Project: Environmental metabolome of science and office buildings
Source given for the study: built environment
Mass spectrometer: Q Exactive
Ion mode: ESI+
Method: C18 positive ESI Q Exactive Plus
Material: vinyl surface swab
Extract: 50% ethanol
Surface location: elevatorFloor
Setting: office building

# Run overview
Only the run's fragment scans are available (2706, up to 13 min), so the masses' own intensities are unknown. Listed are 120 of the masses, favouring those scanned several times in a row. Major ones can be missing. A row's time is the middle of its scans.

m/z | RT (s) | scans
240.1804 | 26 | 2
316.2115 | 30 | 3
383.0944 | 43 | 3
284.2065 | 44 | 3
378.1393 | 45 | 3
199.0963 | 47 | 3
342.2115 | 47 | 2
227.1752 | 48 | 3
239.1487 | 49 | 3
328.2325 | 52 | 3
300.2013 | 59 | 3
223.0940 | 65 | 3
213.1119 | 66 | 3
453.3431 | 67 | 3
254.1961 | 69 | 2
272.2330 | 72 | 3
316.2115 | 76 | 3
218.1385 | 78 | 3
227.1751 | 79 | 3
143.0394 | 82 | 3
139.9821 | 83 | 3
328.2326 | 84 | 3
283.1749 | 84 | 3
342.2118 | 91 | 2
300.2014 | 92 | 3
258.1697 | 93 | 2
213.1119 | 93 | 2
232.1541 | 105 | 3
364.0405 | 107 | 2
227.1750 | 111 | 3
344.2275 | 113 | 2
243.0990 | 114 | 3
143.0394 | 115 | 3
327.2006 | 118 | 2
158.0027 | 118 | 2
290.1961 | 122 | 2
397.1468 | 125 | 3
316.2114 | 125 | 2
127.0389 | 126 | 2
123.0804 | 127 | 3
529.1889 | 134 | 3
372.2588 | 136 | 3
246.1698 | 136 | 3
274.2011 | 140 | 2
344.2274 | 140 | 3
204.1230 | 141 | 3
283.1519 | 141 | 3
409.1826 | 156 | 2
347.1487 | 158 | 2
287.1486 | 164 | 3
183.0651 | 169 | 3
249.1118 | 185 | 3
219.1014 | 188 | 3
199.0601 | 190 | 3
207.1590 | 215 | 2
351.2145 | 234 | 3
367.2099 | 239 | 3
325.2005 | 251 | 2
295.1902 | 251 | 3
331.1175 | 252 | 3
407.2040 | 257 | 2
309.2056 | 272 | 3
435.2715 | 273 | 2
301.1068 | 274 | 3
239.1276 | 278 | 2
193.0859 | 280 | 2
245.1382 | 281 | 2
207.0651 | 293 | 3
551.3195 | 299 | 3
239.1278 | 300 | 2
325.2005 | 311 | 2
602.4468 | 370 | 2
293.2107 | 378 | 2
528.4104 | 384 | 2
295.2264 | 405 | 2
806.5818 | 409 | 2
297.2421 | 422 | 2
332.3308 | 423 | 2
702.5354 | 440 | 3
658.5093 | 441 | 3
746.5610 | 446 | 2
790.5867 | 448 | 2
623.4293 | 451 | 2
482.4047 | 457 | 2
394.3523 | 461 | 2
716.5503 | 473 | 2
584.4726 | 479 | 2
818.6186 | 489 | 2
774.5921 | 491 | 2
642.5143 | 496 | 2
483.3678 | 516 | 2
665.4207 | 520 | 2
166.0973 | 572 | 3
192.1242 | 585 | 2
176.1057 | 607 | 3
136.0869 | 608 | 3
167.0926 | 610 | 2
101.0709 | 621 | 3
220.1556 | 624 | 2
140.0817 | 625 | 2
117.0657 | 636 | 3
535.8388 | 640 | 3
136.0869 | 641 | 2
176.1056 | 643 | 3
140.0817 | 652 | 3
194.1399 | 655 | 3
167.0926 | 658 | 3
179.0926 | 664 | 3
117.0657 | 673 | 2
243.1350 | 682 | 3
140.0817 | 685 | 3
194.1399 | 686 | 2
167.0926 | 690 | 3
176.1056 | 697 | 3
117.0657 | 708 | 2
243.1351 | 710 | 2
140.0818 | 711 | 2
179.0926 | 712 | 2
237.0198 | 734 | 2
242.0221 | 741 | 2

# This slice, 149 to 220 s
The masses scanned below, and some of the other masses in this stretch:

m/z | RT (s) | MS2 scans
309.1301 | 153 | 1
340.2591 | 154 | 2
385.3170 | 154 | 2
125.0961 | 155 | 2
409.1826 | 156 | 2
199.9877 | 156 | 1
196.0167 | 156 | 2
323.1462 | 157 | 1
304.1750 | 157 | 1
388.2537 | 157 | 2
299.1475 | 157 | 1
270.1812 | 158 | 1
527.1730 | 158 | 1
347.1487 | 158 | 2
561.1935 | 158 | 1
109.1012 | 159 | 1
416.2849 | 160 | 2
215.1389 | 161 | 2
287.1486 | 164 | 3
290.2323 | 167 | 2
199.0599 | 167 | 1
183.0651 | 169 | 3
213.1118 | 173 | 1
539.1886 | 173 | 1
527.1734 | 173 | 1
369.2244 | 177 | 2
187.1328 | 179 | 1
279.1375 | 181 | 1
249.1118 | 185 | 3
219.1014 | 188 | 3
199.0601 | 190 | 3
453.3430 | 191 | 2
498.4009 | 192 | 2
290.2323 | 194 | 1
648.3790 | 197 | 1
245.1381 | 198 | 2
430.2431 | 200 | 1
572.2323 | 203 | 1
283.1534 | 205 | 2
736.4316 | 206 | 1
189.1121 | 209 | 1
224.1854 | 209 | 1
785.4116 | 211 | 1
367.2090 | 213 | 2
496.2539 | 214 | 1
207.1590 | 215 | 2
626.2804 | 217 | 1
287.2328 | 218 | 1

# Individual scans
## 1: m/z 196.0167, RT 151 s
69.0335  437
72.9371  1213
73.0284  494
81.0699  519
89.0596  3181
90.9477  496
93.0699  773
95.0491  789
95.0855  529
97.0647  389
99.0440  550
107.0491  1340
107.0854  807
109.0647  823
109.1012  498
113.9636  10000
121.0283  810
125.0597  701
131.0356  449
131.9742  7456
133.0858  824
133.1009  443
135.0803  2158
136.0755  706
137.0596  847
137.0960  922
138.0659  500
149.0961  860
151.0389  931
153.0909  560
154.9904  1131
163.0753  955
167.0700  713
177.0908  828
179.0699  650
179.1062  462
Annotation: Probably not a sample metabolite as such: iron adduct ion, FeC6H10N3O+.

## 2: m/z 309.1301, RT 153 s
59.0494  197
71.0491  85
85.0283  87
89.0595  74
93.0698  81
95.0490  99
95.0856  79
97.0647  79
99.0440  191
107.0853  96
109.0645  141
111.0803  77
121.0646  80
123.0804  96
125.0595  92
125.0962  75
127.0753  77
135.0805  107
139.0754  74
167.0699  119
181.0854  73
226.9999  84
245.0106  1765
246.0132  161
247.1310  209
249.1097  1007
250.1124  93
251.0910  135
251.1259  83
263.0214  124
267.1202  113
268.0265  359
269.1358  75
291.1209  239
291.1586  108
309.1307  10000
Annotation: Composition C14H22NaO6+; not identified further. A better scan would help confirm this.

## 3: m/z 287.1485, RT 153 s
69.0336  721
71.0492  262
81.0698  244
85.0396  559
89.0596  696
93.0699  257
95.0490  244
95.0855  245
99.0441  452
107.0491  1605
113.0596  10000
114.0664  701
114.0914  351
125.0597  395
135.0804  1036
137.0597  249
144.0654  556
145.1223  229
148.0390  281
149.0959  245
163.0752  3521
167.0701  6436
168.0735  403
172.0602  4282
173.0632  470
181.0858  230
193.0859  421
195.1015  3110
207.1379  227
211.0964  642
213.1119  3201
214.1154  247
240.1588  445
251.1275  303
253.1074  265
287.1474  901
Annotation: Ion formula probably C14H23O6+.
Assigned peaks:
  m/z 69.0336 C4H5O+
  m/z 89.0596 C4H9O2+
  m/z 99.0441 C5H7O2+
  m/z 107.0491 C7H7O+
  m/z 113.0596 C6H9O2+
  m/z 135.0804 C9H11O+
  m/z 167.0701 C9H11O3+
  m/z 193.0859 C11H13O3+
  m/z 195.1015 C11H15O3+ (C3H8O3 lost)
  m/z 211.0964 C11H15O4+ (C3H8O2 lost)
  m/z 213.1119 C11H17O4+ (C3H6O2 lost)
  m/z 287.1474 C14H23O6+ precursor
Candidates for C14H22O6 [M+H]+, with the chance of each:
  C=C(C)C(=O)OCCOCCOCCOC(=O)C(=C)C, p=11%
  something else, p=89%

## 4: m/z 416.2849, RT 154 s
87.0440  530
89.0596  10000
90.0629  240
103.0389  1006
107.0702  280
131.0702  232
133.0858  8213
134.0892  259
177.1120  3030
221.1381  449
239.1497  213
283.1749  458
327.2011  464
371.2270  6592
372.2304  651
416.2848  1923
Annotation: C18H42NO9+; most likely C18H38O9 as [M+NH4]+. No structure assigned. Class: Organooxygen compounds.
Assigned peaks:
  m/z 87.0440 C4H7O2+
  m/z 89.0596 C4H9O2+
  m/z 103.0389 C4H7O3+
  m/z 133.0858 C6H13O3+
  m/z 177.1120 C8H17O4+
  m/z 221.1381 C10H21O5+
  m/z 283.1749 C12H27O7+
  m/z 327.2011 C14H31O8+ (C4H11NO lost)
  m/z 371.2270 C16H35O9+ (C2H7N lost)
  m/z 416.2848 C18H42NO9+ precursor
Candidates for C18H38O9 [M+NH4]+, with the chance of each:
  3,6,9,12,15,18,21,24-octaoxahexacosan-1-ol, CCOCCOCCOCCOCCOCCOCCOCCOCCO, p=41%
  something else, p=59%

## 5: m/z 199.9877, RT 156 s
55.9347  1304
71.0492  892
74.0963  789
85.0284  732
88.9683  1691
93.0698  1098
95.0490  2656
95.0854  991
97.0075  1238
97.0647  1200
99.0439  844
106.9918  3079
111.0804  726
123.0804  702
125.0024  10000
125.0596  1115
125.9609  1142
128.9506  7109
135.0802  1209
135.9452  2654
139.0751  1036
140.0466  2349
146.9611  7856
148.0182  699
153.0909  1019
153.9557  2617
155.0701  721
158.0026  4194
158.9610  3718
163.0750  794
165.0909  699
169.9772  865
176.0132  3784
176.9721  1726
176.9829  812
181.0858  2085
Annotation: Probably not a sample metabolite as such: iron adduct ion, FeC5H8N2O3+.

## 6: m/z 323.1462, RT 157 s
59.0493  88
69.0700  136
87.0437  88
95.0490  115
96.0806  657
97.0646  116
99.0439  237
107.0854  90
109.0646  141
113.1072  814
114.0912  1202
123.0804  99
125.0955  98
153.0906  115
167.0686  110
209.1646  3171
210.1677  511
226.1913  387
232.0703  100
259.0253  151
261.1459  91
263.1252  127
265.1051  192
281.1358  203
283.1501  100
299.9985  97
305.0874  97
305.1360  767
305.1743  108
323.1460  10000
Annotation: C15H24NaO6+; most likely C15H24O6 as [M+Na]+. No structure assigned.

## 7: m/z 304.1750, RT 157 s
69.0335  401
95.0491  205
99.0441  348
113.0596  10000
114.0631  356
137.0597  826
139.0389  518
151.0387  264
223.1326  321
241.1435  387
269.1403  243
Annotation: [M+NH4]+ of C14H22O6; best candidate, uncertain: C=C(C)C(=O)OCCOCCOCCOC(=O)C(=C)C.
Assigned peaks:
  m/z 69.0335 C4H5O+
  m/z 113.0596 C6H9O2+
  m/z 137.0597 C8H9O2+
  m/z 139.0389 C7H7O3+
Candidates for C14H22O6 [M+NH4]+, with the chance of each:
  C=C(C)C(=O)OCCOCCOCCOC(=O)C(=C)C, p=65%
  9,10-dihydro-(6R,11R,12R,14R)-colletodiol, CC1CC(O)C(O)CCC(=O)OC(C)CC=CC(=O)O1, p=3%
  8-[2-(2-methylprop-2-enoyloxy)ethoxy]-8-oxooctanoic acid, C=C(C)C(=O)OCCOC(=O)CCCCCCC(=O)O, p=3%
  something else, p=29%

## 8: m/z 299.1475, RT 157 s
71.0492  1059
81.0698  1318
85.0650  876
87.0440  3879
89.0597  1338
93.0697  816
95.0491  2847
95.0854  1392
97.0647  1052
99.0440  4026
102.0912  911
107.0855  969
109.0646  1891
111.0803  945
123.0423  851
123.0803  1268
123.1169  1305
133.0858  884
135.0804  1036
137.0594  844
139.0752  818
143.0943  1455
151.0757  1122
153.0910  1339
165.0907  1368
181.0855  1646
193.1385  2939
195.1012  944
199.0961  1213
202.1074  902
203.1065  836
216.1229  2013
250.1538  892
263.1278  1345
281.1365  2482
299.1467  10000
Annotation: Losses from the precursor: H2O to 281.1365, C6H10O4 to 153.0910. Low-mass fragments fit 153.0910 C9H13O2+, 151.0757 C9H11O2+, 139.0752 C8H11O2+, 135.0804 C9H11O+, 133.0858 C6H13O3+, 123.1169 C9H15+, 123.0803 C8H11O+, 111.0803 C7H11O+, 109.0646 C7H9O+, 107.0855 C8H11+, 102.0912 C5H12NO+, 99.0440 C5H7O2+, 97.0647 C6H9O+, 95.0854 C7H11+, 95.0491 C6H7O+, 93.0697 C7H9+, 89.0597 C4H9O2+, 87.0440 C4H7O2+, 85.0650 C5H9O+, 81.0698 C6H9+, 71.0492 C4H7O+. Formula: undetermined. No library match.

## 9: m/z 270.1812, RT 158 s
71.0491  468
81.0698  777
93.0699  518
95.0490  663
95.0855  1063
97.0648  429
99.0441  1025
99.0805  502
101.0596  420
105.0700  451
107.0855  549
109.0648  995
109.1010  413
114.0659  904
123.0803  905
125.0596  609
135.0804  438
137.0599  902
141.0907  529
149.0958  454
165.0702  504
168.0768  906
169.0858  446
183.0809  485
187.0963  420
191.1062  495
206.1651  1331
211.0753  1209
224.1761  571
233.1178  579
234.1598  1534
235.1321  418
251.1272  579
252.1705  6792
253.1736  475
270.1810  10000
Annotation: Ion formula probably C13H24N3O3+.
Assigned peaks:
  m/z 71.0491 C4H7O+
  m/z 81.0698 C6H9+
  m/z 93.0699 C7H9+
  m/z 95.0490 C6H7O+
  m/z 95.0855 C7H11+
  m/z 97.0648 C6H9O+
  m/z 99.0441 C5H7O2+
  m/z 99.0805 C6H11O+
  m/z 101.0596 C5H9O2+
  m/z 105.0700 C8H9+
  m/z 107.0855 C8H11+
  m/z 109.0648 C7H9O+
  m/z 109.1010 C8H13+
  m/z 114.0659 C4H8N3O+
  m/z 123.0803 C8H11O+
  m/z 125.0596 C7H9O2+
  m/z 135.0804 C9H11O+
  m/z 137.0599 C8H9O2+
  m/z 141.0907 C8H13O2+
  m/z 149.0958 C10H13O+
  m/z 168.0768 C7H10N3O2+
  m/z 169.0858 C9H13O3+
  m/z 191.1062 C12H15O2+
  m/z 206.1651 C12H20N3+ (CH2O2 + H2O lost)
  m/z 224.1761 C12H22N3O+ (CH2O2 lost)
  m/z 234.1598 C13H20N3O+ (2 H2O lost)
  m/z 252.1705 C13H22N3O2+ (H2O lost)
  m/z 270.1810 C13H24N3O3+ precursor

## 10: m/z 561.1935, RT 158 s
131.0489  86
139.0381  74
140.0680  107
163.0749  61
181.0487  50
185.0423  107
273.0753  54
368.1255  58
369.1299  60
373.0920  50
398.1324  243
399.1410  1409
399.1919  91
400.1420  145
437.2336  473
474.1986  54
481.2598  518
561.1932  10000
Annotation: Composition C26H34NaO12+; not identified further. A better scan would help confirm this.
Assigned peaks:
  m/z 131.0489 C9H7O+
  m/z 139.0381 C7H7O3+
  m/z 163.0749 C10H11O2+
  m/z 185.0423 C6H10NaO5+
  m/z 369.1299 C19H22NaO6+
  m/z 398.1324 C20H23NaO7+•
  m/z 399.1410 C20H24NaO7+
  m/z 561.1932 C26H34NaO12+ precursor

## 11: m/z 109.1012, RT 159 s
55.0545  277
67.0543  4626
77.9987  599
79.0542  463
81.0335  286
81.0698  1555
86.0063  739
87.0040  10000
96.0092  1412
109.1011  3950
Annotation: Composition C8H13+; not identified further.

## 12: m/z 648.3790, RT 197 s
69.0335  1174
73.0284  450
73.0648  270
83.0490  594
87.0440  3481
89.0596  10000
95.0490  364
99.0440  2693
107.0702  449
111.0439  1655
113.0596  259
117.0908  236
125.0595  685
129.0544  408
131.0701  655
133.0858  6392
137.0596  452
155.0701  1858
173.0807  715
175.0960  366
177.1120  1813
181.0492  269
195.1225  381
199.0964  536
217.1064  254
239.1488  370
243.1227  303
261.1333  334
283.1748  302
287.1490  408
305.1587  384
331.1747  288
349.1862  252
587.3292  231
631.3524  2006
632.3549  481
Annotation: C28H58NO15+; most likely C28H54O15 as [M+NH4]+. No structure assigned.
Assigned peaks:
  m/z 69.0335 C4H5O+
  m/z 73.0284 C3H5O2+
  m/z 83.0490 C5H7O+
  m/z 87.0440 C4H7O2+
  m/z 89.0596 C4H9O2+
  m/z 99.0440 C5H7O2+
  m/z 107.0702 C4H11O3+
  m/z 111.0439 C6H7O2+
  m/z 125.0595 C7H9O2+
  m/z 129.0544 C6H9O3+
  m/z 131.0701 C6H11O3+
  m/z 133.0858 C6H13O3+
  m/z 137.0596 C8H9O2+
  m/z 155.0701 C8H11O3+
  m/z 173.0807 C8H13O4+
  m/z 177.1120 C8H17O4+
  m/z 199.0964 C10H15O4+
  m/z 287.1490 C14H23O6+
  m/z 631.3524 C28H55O15+ (NH3 lost)
Candidates for C28H54O15 [M+NH4]+, with the chance of each:
  OCCOCCOCCOCCOCCOCCOC1COC2C(OCCOCCOCCOCCOCCO)COC12 (in silico), p=14%
  something else, p=86%

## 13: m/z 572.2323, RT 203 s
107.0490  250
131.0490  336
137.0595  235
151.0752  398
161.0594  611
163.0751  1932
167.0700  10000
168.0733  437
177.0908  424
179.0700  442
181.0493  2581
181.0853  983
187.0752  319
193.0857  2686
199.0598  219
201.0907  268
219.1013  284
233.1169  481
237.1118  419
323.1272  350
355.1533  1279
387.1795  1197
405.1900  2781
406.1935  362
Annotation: C26H38NO13+; most likely C26H34O13 as [M+NH4]+. No structure assigned.
Assigned peaks:
  m/z 161.0594 C10H9O2+
  m/z 163.0751 C10H11O2+
  m/z 167.0700 C9H11O3+
  m/z 177.0908 C11H13O2+
  m/z 179.0700 C10H11O3+
  m/z 181.0493 C9H9O4+
  m/z 181.0853 C10H13O3+
  m/z 193.0857 C11H13O3+
  m/z 233.1169 C14H17O3+
  m/z 237.1118 C13H17O4+
  m/z 387.1795 C22H27O6+
  m/z 405.1900 C22H29O7+

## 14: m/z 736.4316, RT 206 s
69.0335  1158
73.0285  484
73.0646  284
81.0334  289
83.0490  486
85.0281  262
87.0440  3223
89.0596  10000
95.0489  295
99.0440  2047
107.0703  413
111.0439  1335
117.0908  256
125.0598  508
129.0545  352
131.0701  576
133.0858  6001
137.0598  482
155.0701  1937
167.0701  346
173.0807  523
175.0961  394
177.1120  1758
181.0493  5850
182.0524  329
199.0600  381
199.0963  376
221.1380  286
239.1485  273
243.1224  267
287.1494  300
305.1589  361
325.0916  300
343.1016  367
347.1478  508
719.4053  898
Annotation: C32H66NO17+; most likely C32H62O17 as [M+NH4]+. No structure assigned.
Assigned peaks:
  m/z 69.0335 C4H5O+
  m/z 73.0285 C3H5O2+
  m/z 83.0490 C5H7O+
  m/z 87.0440 C4H7O2+
  m/z 89.0596 C4H9O2+
  m/z 99.0440 C5H7O2+
  m/z 107.0703 C4H11O3+
  m/z 111.0439 C6H7O2+
  m/z 125.0598 C7H9O2+
  m/z 131.0701 C6H11O3+
  m/z 133.0858 C6H13O3+
  m/z 137.0598 C8H9O2+
  m/z 155.0701 C8H11O3+
  m/z 173.0807 C8H13O4+
  m/z 177.1120 C8H17O4+
  m/z 181.0493 C9H9O4+
  m/z 347.1478 C19H23O6+
  m/z 719.4053 C32H63O17+ (NH3 lost)
Candidates for C32H62O17 [M+NH4]+, with the chance of each:
  OCCOCCOCCOCCOCCOCCOCCOC1COC2C(OCCOCCOCCOCCOCCOCCO)COC12 (in silico), p=12%
  something else, p=88%

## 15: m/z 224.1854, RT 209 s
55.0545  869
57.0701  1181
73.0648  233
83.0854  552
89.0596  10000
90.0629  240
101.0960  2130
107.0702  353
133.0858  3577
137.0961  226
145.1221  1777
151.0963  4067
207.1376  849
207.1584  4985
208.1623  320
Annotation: C10H22O4, seen as [M+NH4]+; assigned to Triethylene glycol monobutyl ether, CCCCOCCOCCOCCO. Class: Organooxygen compounds.
Assigned peaks:
  m/z 55.0545 C4H7+
  m/z 57.0701 C4H9+ (piece *CCCC)
  m/z 83.0854 C6H11+
  m/z 89.0596 C4H9O2+ (piece *CCOCCO)
  m/z 101.0960 C6H13O+ (piece *CCOCCCC)
  m/z 145.1221 C8H17O2+ (piece *CCOCCOCCCC)
  m/z 151.0963 C6H15O4+ (piece *OCCOCCOCCO)
  m/z 207.1584 C10H23O4+ (NH3 lost)
Candidates for C10H22O4 [M+NH4]+, with the chance of each:
  Triethylene glycol monobutyl ether, CCCCOCCOCCOCCO, p=99%
  something else, p=1%

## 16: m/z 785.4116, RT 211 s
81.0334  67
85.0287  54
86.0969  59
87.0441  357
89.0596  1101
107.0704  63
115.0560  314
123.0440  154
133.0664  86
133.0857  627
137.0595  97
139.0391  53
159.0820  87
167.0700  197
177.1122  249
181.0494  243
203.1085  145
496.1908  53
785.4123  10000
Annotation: Low-mass fragments fit 137.0595 C8H9O2+, 133.0857 C6H13O3+, 123.0440 C7H7O2+, 107.0704 C4H11O3+, 89.0596 C4H9O2+, 87.0441 C4H7O2+, 81.0334 C5H5O+. Formula: undetermined. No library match.

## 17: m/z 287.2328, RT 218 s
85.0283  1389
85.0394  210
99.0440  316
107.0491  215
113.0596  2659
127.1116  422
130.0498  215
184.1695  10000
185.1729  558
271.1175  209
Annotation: Composition C15H31N2O3+; not identified further.
Assigned peaks:
  m/z 85.0283 C4H5O2+
  m/z 113.0596 C6H9O2+
  m/z 127.1116 C8H15O+
  m/z 184.1695 C11H22NO+
Candidates for C15H30N2O3 [M+H]+, with the chance of each:
  carboxymethyl-dimethyl-[3-(octanoylamino)propyl]azanium, CCCCCCCC(=O)NCCC[N+](C)(C)CC(=O)[O-], p=23%
  something else, p=77%

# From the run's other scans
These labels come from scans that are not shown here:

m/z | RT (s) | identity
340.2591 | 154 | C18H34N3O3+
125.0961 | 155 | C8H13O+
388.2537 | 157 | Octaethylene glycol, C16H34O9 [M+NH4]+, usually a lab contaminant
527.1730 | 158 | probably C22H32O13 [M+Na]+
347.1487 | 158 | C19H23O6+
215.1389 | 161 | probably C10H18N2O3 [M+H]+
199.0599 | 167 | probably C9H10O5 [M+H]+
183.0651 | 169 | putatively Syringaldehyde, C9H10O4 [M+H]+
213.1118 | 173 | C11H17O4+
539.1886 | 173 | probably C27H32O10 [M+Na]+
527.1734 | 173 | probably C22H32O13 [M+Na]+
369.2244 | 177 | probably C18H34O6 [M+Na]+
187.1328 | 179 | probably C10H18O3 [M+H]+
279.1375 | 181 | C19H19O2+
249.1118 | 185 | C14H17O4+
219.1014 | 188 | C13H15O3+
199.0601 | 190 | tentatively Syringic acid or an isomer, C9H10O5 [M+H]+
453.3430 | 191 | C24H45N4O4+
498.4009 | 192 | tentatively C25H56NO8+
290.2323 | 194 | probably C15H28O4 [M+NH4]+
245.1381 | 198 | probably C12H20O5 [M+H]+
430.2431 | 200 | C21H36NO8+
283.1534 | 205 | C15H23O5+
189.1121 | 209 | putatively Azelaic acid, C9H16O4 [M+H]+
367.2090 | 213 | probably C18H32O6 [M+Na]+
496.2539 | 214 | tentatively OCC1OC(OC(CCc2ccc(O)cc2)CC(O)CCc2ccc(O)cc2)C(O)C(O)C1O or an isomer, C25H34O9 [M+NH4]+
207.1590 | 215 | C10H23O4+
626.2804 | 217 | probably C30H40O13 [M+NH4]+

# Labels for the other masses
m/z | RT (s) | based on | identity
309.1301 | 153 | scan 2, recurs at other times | probably C14H22NaO6+ (perhaps background, or a peak's tail)
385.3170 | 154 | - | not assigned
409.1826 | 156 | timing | probably [M+K]+ of the molecule that gives 388.2537 (Octaethylene glycol), usually a lab contaminant
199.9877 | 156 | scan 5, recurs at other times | probably an iron adduct ion (perhaps background, or a peak's tail)
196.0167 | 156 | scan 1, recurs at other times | probably an iron adduct ion (perhaps background, or a peak's tail)
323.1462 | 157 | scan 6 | probably C15H24O6 [M+Na]+
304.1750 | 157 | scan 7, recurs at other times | tentatively C=C(C)C(=O)OCCOCCOCCOC(=O)C(=C)C, C14H22O6 [M+NH4]+, usually a lab contaminant (perhaps background, or a peak's tail)
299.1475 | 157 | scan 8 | not assigned
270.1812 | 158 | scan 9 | tentatively C13H24N3O3+
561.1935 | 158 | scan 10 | probably C26H34NaO12+
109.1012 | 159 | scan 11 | probably C8H13+
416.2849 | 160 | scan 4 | probably C18H38O9 [M+NH4]+, in a PEG-type series, so probably a contaminant
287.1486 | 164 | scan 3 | tentatively C14H23O6+
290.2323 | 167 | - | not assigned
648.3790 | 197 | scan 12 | probably C28H54O15 [M+NH4]+
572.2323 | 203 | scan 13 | probably C26H34O13 [M+NH4]+
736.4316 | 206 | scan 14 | probably C32H62O17 [M+NH4]+
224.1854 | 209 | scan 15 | Triethylene glycol monobutyl ether, C10H22O4 [M+NH4]+, usually a lab contaminant
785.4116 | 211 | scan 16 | not assigned
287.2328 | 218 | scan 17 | C15H31N2O3+

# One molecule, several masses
- At 157 s, 2 masses probably come from one molecule, Octaethylene glycol (C16H34O9), usually a lab contaminant: 388.2537 [M+NH4]+ and 409.1826 [M+K]+.